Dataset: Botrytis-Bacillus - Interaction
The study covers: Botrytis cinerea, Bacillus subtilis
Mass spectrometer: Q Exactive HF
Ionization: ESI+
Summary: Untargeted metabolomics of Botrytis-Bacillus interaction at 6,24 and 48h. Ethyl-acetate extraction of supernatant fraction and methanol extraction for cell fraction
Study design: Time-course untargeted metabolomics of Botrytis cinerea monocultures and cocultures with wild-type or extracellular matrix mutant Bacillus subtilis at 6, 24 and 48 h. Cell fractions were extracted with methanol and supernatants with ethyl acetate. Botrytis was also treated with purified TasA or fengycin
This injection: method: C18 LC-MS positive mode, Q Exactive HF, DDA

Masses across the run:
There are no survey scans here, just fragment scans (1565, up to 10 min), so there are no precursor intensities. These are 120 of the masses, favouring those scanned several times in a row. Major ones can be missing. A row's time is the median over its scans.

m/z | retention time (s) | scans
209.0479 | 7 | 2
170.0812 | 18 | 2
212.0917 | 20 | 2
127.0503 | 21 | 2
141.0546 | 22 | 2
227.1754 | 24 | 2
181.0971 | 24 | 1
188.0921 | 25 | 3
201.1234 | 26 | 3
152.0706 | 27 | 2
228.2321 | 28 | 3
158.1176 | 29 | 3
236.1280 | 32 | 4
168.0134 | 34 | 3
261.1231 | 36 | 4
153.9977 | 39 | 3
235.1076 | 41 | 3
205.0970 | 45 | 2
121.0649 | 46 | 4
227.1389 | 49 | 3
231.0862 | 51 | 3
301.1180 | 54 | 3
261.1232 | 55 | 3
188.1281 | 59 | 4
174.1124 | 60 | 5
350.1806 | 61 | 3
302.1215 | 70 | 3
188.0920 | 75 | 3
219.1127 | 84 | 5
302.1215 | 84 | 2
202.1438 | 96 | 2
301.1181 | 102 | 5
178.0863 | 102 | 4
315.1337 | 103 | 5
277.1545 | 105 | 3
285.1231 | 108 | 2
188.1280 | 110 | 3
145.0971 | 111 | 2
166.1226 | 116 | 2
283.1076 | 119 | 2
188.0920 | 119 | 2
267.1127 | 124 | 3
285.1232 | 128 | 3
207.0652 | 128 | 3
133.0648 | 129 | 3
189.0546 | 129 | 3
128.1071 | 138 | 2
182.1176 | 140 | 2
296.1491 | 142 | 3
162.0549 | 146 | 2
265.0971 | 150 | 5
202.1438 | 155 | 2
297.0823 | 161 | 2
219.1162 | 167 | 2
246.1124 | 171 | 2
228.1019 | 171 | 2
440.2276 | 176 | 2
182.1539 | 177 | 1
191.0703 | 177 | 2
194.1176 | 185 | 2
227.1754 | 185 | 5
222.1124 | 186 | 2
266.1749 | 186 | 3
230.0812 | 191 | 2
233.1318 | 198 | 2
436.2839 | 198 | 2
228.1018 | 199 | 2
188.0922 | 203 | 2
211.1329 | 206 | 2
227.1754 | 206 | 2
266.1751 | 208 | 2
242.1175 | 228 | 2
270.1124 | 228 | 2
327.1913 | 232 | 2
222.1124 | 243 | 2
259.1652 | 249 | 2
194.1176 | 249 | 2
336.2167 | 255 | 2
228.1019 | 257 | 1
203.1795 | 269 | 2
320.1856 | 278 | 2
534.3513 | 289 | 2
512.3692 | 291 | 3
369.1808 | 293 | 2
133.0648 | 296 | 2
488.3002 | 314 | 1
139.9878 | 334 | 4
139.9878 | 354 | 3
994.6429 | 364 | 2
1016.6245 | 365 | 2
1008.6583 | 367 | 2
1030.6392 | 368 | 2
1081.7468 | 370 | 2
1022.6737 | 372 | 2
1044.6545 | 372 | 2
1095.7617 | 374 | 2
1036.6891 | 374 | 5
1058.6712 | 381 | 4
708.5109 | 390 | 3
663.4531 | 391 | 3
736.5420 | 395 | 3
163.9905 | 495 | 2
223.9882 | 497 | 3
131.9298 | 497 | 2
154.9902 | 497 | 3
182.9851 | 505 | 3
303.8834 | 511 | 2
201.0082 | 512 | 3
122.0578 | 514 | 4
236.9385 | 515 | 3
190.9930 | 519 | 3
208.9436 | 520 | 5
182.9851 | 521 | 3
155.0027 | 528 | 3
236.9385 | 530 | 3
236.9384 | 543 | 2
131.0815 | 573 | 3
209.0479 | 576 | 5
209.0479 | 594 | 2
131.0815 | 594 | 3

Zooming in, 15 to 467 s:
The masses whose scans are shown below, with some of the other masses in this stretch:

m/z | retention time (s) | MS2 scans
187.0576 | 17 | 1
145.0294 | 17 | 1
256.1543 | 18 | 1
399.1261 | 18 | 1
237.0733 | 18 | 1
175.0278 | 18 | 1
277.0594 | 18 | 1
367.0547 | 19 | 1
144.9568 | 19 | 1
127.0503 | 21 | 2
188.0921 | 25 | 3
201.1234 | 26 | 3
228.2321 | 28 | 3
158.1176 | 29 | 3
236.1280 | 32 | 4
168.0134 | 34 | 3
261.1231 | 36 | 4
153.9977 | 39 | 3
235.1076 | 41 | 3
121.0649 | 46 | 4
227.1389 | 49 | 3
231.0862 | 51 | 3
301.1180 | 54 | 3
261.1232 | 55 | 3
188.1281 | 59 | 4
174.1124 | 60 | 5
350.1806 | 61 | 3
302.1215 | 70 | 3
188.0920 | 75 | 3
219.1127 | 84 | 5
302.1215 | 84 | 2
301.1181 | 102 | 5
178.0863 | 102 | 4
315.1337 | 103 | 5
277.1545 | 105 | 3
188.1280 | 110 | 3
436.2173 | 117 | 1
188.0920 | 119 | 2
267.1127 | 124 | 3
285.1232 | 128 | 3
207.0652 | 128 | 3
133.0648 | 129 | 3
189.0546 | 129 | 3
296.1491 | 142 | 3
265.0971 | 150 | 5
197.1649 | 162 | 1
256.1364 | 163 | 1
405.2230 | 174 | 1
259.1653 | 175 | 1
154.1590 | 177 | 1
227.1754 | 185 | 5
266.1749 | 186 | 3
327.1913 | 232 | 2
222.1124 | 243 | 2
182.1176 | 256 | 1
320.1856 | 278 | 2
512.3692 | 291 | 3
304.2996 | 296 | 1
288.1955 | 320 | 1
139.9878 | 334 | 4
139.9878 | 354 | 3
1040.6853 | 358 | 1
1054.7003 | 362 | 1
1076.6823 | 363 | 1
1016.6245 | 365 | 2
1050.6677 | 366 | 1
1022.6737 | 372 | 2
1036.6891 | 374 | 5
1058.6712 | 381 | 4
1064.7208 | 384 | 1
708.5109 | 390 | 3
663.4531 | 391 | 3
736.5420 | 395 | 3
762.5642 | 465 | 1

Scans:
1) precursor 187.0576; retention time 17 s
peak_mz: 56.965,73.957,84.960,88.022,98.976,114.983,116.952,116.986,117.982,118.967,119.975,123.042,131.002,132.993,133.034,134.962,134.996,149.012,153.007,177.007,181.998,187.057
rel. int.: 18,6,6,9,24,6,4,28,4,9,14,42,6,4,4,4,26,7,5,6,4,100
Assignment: Neutral losses: CH2O2 + H2O to 123.042. Ion formula C6H12NaO5+; adduct and structure open. Another ion of the same compound would help confirm this.

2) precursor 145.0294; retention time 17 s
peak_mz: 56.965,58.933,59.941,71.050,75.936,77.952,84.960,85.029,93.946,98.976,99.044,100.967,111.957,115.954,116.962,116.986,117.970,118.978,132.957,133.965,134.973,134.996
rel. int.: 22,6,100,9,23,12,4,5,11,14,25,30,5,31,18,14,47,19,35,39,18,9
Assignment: Ion formula C4H10NaO2S+; adduct and structure open. Another ion of the same compound would help confirm this. Much of the strong signal is not assigned to this ion.

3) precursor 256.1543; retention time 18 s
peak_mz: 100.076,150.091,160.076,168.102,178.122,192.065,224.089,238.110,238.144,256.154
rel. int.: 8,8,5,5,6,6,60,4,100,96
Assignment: Neutral losses: H2O to 238.144. Tentative composition C13H22NO4+.

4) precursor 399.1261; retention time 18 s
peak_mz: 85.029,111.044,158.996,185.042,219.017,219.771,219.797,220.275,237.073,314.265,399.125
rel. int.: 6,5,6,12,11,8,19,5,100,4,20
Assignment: C16H24NaO10+; most likely C16H24O10 as [M+Na]+. No structure assigned.
Candidates for C16H24O10 [M+Na]+, with the chance of each:
- loganic acid, CC1C(O)CC2C(C(=O)O)=COC(OC3OC(CO)C(O)C(O)C3O)C21: 0.47
- other: 0.53

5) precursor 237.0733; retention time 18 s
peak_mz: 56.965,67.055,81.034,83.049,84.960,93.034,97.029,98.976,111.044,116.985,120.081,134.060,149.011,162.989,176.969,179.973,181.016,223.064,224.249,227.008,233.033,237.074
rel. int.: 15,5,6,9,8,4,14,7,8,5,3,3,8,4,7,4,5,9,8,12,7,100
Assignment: By mass alone: 111.044 C6H7O2+, 97.029 C5H5O2+, 93.034 C6H5O+, 83.049 C5H7O+, 81.034 C5H5O+. Formula: undetermined. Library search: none.

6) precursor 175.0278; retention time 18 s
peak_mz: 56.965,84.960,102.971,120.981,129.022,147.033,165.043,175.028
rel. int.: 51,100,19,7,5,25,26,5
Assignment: Reads as calcium adduct ion (CaC5H11O4+).

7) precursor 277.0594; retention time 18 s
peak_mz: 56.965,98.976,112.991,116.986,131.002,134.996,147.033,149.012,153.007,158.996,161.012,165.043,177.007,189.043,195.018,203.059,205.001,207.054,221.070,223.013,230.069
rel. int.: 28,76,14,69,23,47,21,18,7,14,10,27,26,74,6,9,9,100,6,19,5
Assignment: Reads as calcium adduct ion (CaC9H17O7+).

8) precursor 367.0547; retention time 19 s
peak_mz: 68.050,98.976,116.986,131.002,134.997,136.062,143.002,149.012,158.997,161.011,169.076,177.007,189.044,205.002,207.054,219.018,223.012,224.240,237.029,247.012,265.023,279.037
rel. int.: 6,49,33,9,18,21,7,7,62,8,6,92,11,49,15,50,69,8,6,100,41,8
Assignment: Likely metal adduct ion.

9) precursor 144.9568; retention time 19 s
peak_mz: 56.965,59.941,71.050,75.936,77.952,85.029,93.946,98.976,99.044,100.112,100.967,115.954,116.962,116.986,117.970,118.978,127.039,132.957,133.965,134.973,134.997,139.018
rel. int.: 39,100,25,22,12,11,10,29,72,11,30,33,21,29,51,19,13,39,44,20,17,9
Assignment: Likely inorganic or metal-containing ion.

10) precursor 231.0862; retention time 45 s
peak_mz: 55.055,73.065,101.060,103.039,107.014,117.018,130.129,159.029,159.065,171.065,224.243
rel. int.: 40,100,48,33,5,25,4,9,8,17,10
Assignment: Peaks explained: 101.060 C5H9O2+, 73.065 C4H9O+, 55.055 C4H7+. Tentative composition C10H15O6+.

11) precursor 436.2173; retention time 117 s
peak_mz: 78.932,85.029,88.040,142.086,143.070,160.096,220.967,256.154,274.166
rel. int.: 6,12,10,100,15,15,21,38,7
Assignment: Ion formula C19H34NO10+; adduct and structure open.

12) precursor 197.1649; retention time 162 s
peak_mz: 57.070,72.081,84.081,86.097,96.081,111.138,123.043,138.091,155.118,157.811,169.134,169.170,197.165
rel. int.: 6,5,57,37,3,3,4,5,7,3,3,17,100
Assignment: Fragment formulas: 169.170 C10H21N2+, 155.118 C8H15N2O+, 86.097 C5H12N+, 84.081 C5H10N+, 72.081 C4H10N+, 57.070 C4H9+. Ion formula C11H21N2O+; adduct and structure open.

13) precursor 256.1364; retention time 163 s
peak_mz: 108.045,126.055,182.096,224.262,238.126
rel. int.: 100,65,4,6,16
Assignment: Level 4: C13H21NO2S | [M+H]+.

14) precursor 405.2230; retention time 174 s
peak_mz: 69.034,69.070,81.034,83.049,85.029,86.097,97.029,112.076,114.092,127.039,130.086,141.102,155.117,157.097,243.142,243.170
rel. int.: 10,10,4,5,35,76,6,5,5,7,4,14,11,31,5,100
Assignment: Peaks explained: 243.170 C12H23N2O3+, 86.097 C5H12N+. C18H33N2O8+; most likely C18H32N2O8 as [M+H]+. No structure assigned.
Candidates for C18H32N2O8 [M+H]+, with the chance of each:
- CC(C)CC1NC(=O)C(CC(C)C)N(OC2OC(CO)C(O)C(O)C2O)C1=O: 0.18
- other: 0.82

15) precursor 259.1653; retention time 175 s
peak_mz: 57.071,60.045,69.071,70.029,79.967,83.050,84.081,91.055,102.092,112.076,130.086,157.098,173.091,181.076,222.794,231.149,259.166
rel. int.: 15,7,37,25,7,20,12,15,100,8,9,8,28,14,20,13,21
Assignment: Ion formula C12H23N2O4+; adduct and structure open.
Candidates for C12H22N2O4 [M+H]+, with the chance of each:
- 1,4-dihydroxy-3,6-bis(2-methylpropyl)piperazine-2,5-dione, CC(C)CC1C(=O)N(O)C(CC(C)C)C(=O)N1O: 0.14
- 3,6-bis[(2R)-butan-2-yl]-1,4-dihydroxypiperazine-2,5-dione, CCC(C)C1C(=O)N(O)C(C(C)CC)C(=O)N1O: 0.07
- other: 0.79

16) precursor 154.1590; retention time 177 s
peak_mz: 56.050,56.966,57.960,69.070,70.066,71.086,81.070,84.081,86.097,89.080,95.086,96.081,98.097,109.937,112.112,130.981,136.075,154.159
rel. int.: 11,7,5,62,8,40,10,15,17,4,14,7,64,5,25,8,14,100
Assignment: Fragments: 112.112 C7H14N+, 98.097 C6H12N+, 86.097 C5H12N+, 84.081 C5H10N+, 71.086 C5H11+, 69.070 C5H9+. Ion formula C10H20N+; adduct and structure open.

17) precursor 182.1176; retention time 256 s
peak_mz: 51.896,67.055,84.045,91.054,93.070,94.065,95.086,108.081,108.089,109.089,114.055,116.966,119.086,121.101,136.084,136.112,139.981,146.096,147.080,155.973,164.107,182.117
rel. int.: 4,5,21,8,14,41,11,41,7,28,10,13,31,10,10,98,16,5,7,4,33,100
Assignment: Fragments: 136.112 C9H14N+, 94.065 C6H8N+. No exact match. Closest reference: 2-Hydroxy-N-phenylpropanamide, CC(O)C(=O)Nc1ccccc1 ([M+H]+ 166.0863), shifted by +16.0313 (+CH4). So [M+H]+ of C10H15NO2. The scaffold is a hypothesis.

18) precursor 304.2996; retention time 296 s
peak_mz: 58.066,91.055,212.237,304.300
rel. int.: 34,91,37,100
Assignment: Ion formula C21H38N+; adduct and structure open. Likely class: Benzene and substituted derivatives.

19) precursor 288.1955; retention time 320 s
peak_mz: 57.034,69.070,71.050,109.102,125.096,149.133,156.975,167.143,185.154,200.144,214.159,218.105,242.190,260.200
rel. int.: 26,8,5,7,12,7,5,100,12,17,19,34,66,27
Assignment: Ion formula C18H26NO2+; adduct and structure open.

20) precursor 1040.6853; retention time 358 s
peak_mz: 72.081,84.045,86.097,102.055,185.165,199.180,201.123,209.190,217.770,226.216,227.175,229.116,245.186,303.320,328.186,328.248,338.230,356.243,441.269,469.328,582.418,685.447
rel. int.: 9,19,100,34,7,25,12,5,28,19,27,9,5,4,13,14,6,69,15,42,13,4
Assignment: Ion formula C52H94N7O14+; adduct and structure open.

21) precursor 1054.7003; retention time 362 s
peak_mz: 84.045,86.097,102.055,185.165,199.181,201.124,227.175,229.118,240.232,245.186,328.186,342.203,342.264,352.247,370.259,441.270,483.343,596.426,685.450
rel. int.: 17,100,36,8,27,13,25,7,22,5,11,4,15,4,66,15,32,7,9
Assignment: Tentatively CCC(C)CCCCCCCCC(O)CC(=O)NC(CCC(=O)O)C(=O)NC(CC(C)C)C(=O)NC(CC(C)C)C(=O)NC(C(=O)NC(CC(=O)O)C(=O)NC(CC(C)C)C(=O)NC(CC(C)C)C(=O)O)C(C)C or a related isomer (C53H95N7O14, [M+H]+).
Candidates for C53H95N7O14 [M+H]+, with the chance of each:
- CCC(C)CCCCCCCCC(O)CC(=O)NC(CCC(=O)O)C(=O)NC(CC(C)C)C(=O)NC(CC(C)C)C(=O)NC(C(=O)NC(CC(=O)O)C(=O)NC(CC(C)C)C(=O)NC(CC(C)C)C(=O)O)C(C)C: 0.19
- CC(C)CCCCCCCCCC(O)CC(=O)NC(CCC(=O)O)C(=O)NC(CC(C)C)C(=O)NC(CC(C)C)C(=O)NC(C(=O)NC(CC(=O)O)C(=O)NC(CC(C)C)C(=O)NC(CC(C)C)C(=O)O)C(C)C: 0.12
- Gageostatin B, CCC(C)CC(C)CCCCCC(O)CC(=O)NC(CCC(=O)O)C(=O)NC(CC(C)C)C(=O)NC(CC(C)C)C(=O)NC(C(=O)NC(CC(=O)O)C(=O)NC(CC(C)C)C(=O)NC(CC(C)C)C(=O)O)C(C)C: 0.05
- other: 0.64

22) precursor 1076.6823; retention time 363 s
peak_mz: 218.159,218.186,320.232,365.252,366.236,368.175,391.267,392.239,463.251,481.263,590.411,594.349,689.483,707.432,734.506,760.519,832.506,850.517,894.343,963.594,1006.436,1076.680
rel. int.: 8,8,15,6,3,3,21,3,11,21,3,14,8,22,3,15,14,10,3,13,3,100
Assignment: Appears at about the same time as scan 21, and the two masses fit one molecule, C53H95N7O14, as [M+H]+ there and [M+Na]+ here. So this ion is probably C53H95N7NaO14+.

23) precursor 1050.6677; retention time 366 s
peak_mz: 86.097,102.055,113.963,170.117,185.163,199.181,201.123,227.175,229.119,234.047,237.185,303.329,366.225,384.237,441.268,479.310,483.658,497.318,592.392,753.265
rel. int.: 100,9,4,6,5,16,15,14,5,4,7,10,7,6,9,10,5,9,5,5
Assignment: C53H92N7O14+; most likely C53H91N7O14 as [M+H]+. No structure assigned.

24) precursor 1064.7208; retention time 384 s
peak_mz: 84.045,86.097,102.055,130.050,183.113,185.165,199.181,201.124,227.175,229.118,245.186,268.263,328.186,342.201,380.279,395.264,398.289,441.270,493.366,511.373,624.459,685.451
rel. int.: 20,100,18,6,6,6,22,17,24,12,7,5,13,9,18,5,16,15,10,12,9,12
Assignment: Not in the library, but it fragments like Surfactin A (CC(C)CCCCCCCC1CC(=O)NC(CCC(=O)O)C(=O)NC(CC(C)C)C(=O)NC(CC(C)C)C(=O)NC(C(C)C)C(=O)NC(CC(=O)O)C(=O)NC(CC(C)C)C(=O)NC(CC(C)C)C(=O)O1) offset by +56.0626 = +C4H8. Formula C55H97N7O13, [M+H]+.

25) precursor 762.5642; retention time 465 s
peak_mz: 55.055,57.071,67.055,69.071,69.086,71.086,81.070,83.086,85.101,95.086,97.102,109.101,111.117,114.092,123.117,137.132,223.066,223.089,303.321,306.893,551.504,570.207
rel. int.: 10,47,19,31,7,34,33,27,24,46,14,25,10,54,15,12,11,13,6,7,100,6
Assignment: Assigned ions: 551.504 C35H67O4+, 114.092 C6H12NO+, 95.086 C7H11+, 57.071 C4H9+. C41H81NO9P+; most likely C41H80NO9P as [M+H]+. No structure assigned. Likely class: Glycerophospholipids.
Candidates for C41H80NO9P [M+H]+, with the chance of each:
- CCCCCCCCCCCCCCCC(=O)OCC(COP(=O)(O)OCCNC(=O)CCC)OC(=O)CCCCCCCCCCCCCCC: 0.44
- CCCCCCCCCCCCCCCCC(=O)OCC(COP(=O)(O)OCCNC(C)=O)OC(=O)CCCCCCCCCCCCCCCC: 0.03
- other: 0.53

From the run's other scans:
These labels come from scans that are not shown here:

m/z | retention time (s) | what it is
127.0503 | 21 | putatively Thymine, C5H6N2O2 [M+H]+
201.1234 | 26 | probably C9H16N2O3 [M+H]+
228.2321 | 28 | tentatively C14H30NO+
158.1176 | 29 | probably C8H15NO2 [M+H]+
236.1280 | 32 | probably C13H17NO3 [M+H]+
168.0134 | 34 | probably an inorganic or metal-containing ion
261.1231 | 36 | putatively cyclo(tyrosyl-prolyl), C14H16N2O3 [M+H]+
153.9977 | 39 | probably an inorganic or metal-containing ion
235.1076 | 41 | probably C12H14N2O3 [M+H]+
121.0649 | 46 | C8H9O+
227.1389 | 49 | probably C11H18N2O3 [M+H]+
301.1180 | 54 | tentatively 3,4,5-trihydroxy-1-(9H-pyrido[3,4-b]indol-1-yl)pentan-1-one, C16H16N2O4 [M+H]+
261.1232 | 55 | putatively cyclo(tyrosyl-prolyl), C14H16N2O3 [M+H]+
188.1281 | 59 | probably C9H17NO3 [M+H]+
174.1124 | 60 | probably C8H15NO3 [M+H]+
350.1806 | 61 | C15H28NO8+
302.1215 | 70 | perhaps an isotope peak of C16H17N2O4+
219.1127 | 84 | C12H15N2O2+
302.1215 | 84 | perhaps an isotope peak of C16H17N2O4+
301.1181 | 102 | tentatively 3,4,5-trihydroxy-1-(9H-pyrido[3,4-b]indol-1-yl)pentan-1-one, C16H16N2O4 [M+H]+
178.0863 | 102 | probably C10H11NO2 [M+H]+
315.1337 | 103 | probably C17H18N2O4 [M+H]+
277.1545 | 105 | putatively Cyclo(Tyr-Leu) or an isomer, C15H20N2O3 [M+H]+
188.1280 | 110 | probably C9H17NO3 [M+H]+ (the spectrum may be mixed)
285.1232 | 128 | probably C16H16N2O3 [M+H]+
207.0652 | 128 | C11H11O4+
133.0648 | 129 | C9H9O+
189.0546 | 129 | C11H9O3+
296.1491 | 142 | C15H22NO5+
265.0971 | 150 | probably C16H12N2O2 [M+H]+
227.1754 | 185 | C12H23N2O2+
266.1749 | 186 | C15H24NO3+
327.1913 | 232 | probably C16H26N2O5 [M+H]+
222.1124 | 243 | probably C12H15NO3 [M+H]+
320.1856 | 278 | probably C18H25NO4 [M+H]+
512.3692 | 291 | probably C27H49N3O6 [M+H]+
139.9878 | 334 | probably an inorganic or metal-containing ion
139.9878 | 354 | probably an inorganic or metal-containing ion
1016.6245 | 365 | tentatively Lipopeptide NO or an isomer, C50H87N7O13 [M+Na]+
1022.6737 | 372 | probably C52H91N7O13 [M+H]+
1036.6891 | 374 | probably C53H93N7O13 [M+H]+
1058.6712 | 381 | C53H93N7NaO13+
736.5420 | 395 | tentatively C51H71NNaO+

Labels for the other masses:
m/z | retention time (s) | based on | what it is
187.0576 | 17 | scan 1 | probably C6H12NaO5+
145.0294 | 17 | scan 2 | probably C4H10NaO2S+ (the spectrum may be mixed)
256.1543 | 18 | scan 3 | tentatively C13H22NO4+
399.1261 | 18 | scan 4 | probably C16H24O10 [M+Na]+
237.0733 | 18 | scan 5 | unlabelled
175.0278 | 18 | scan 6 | probably a calcium adduct ion
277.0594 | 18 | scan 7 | probably a calcium adduct ion
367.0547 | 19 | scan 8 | probably a metal adduct ion
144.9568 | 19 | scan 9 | probably an inorganic or metal-containing ion
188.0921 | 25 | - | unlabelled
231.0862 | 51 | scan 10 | tentatively C10H15O6+
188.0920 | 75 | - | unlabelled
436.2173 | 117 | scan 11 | C19H34NO10+
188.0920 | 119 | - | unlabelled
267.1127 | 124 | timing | probably [M+H-H2O]+ of the molecule that gives 285.1232 (C16H16N2O3)
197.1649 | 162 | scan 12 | C11H21N2O+
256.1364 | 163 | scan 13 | probably C13H21NO2S [M+H]+
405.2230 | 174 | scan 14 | probably C18H32N2O8 [M+H]+
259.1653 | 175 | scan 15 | C12H23N2O4+
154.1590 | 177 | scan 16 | C10H20N+
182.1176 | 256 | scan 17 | probably C10H15NO2 [M+H]+
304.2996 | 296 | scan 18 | C21H38N+
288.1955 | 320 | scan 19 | C18H26NO2+
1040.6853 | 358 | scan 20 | C52H94N7O14+
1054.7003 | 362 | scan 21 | tentatively CCC(C)CCCCCCCCC(O)CC(=O)NC(CCC(=O)O)C(=O)NC(CC(C)C)C(=O)NC(CC(C)C)C(=O)NC(C(=O)NC(CC(=O)O)C(=O)NC(CC(C)C)C(=O)NC(CC(C)C)C(=O)O)C(C)C or an isomer, C53H95N7O14 [M+H]+
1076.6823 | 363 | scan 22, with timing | probably [M+Na]+ of the molecule that gives 1054.7003 (C53H95N7O14)
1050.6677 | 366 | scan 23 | probably C53H91N7O14 [M+H]+
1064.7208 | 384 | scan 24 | probably C55H97N7O13 [M+H]+
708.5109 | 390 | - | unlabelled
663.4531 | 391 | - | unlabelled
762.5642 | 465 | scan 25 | probably C41H80NO9P [M+H]+

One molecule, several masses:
- At 128 s, 2 masses probably come from one molecule, C16H16N2O3: 285.1232 [M+H]+ and 267.1127 [M+H-H2O]+.
- At 362 s, 2 masses probably come from one molecule, tentatively CCC(C)CCCCCCCCC(O)CC(=O)NC(CCC(=O)O)C(=O)NC(CC(C)C)C(=O)NC(CC(C)C)C(=O)NC(C(=O)NC(CC(=O)O)C(=O)NC(CC(C)C)C(=O)NC(CC(C)C)C(=O)O)C(C)C or an isomer (C53H95N7O14): 1054.7003 [M+H]+ and 1076.6823 [M+Na]+.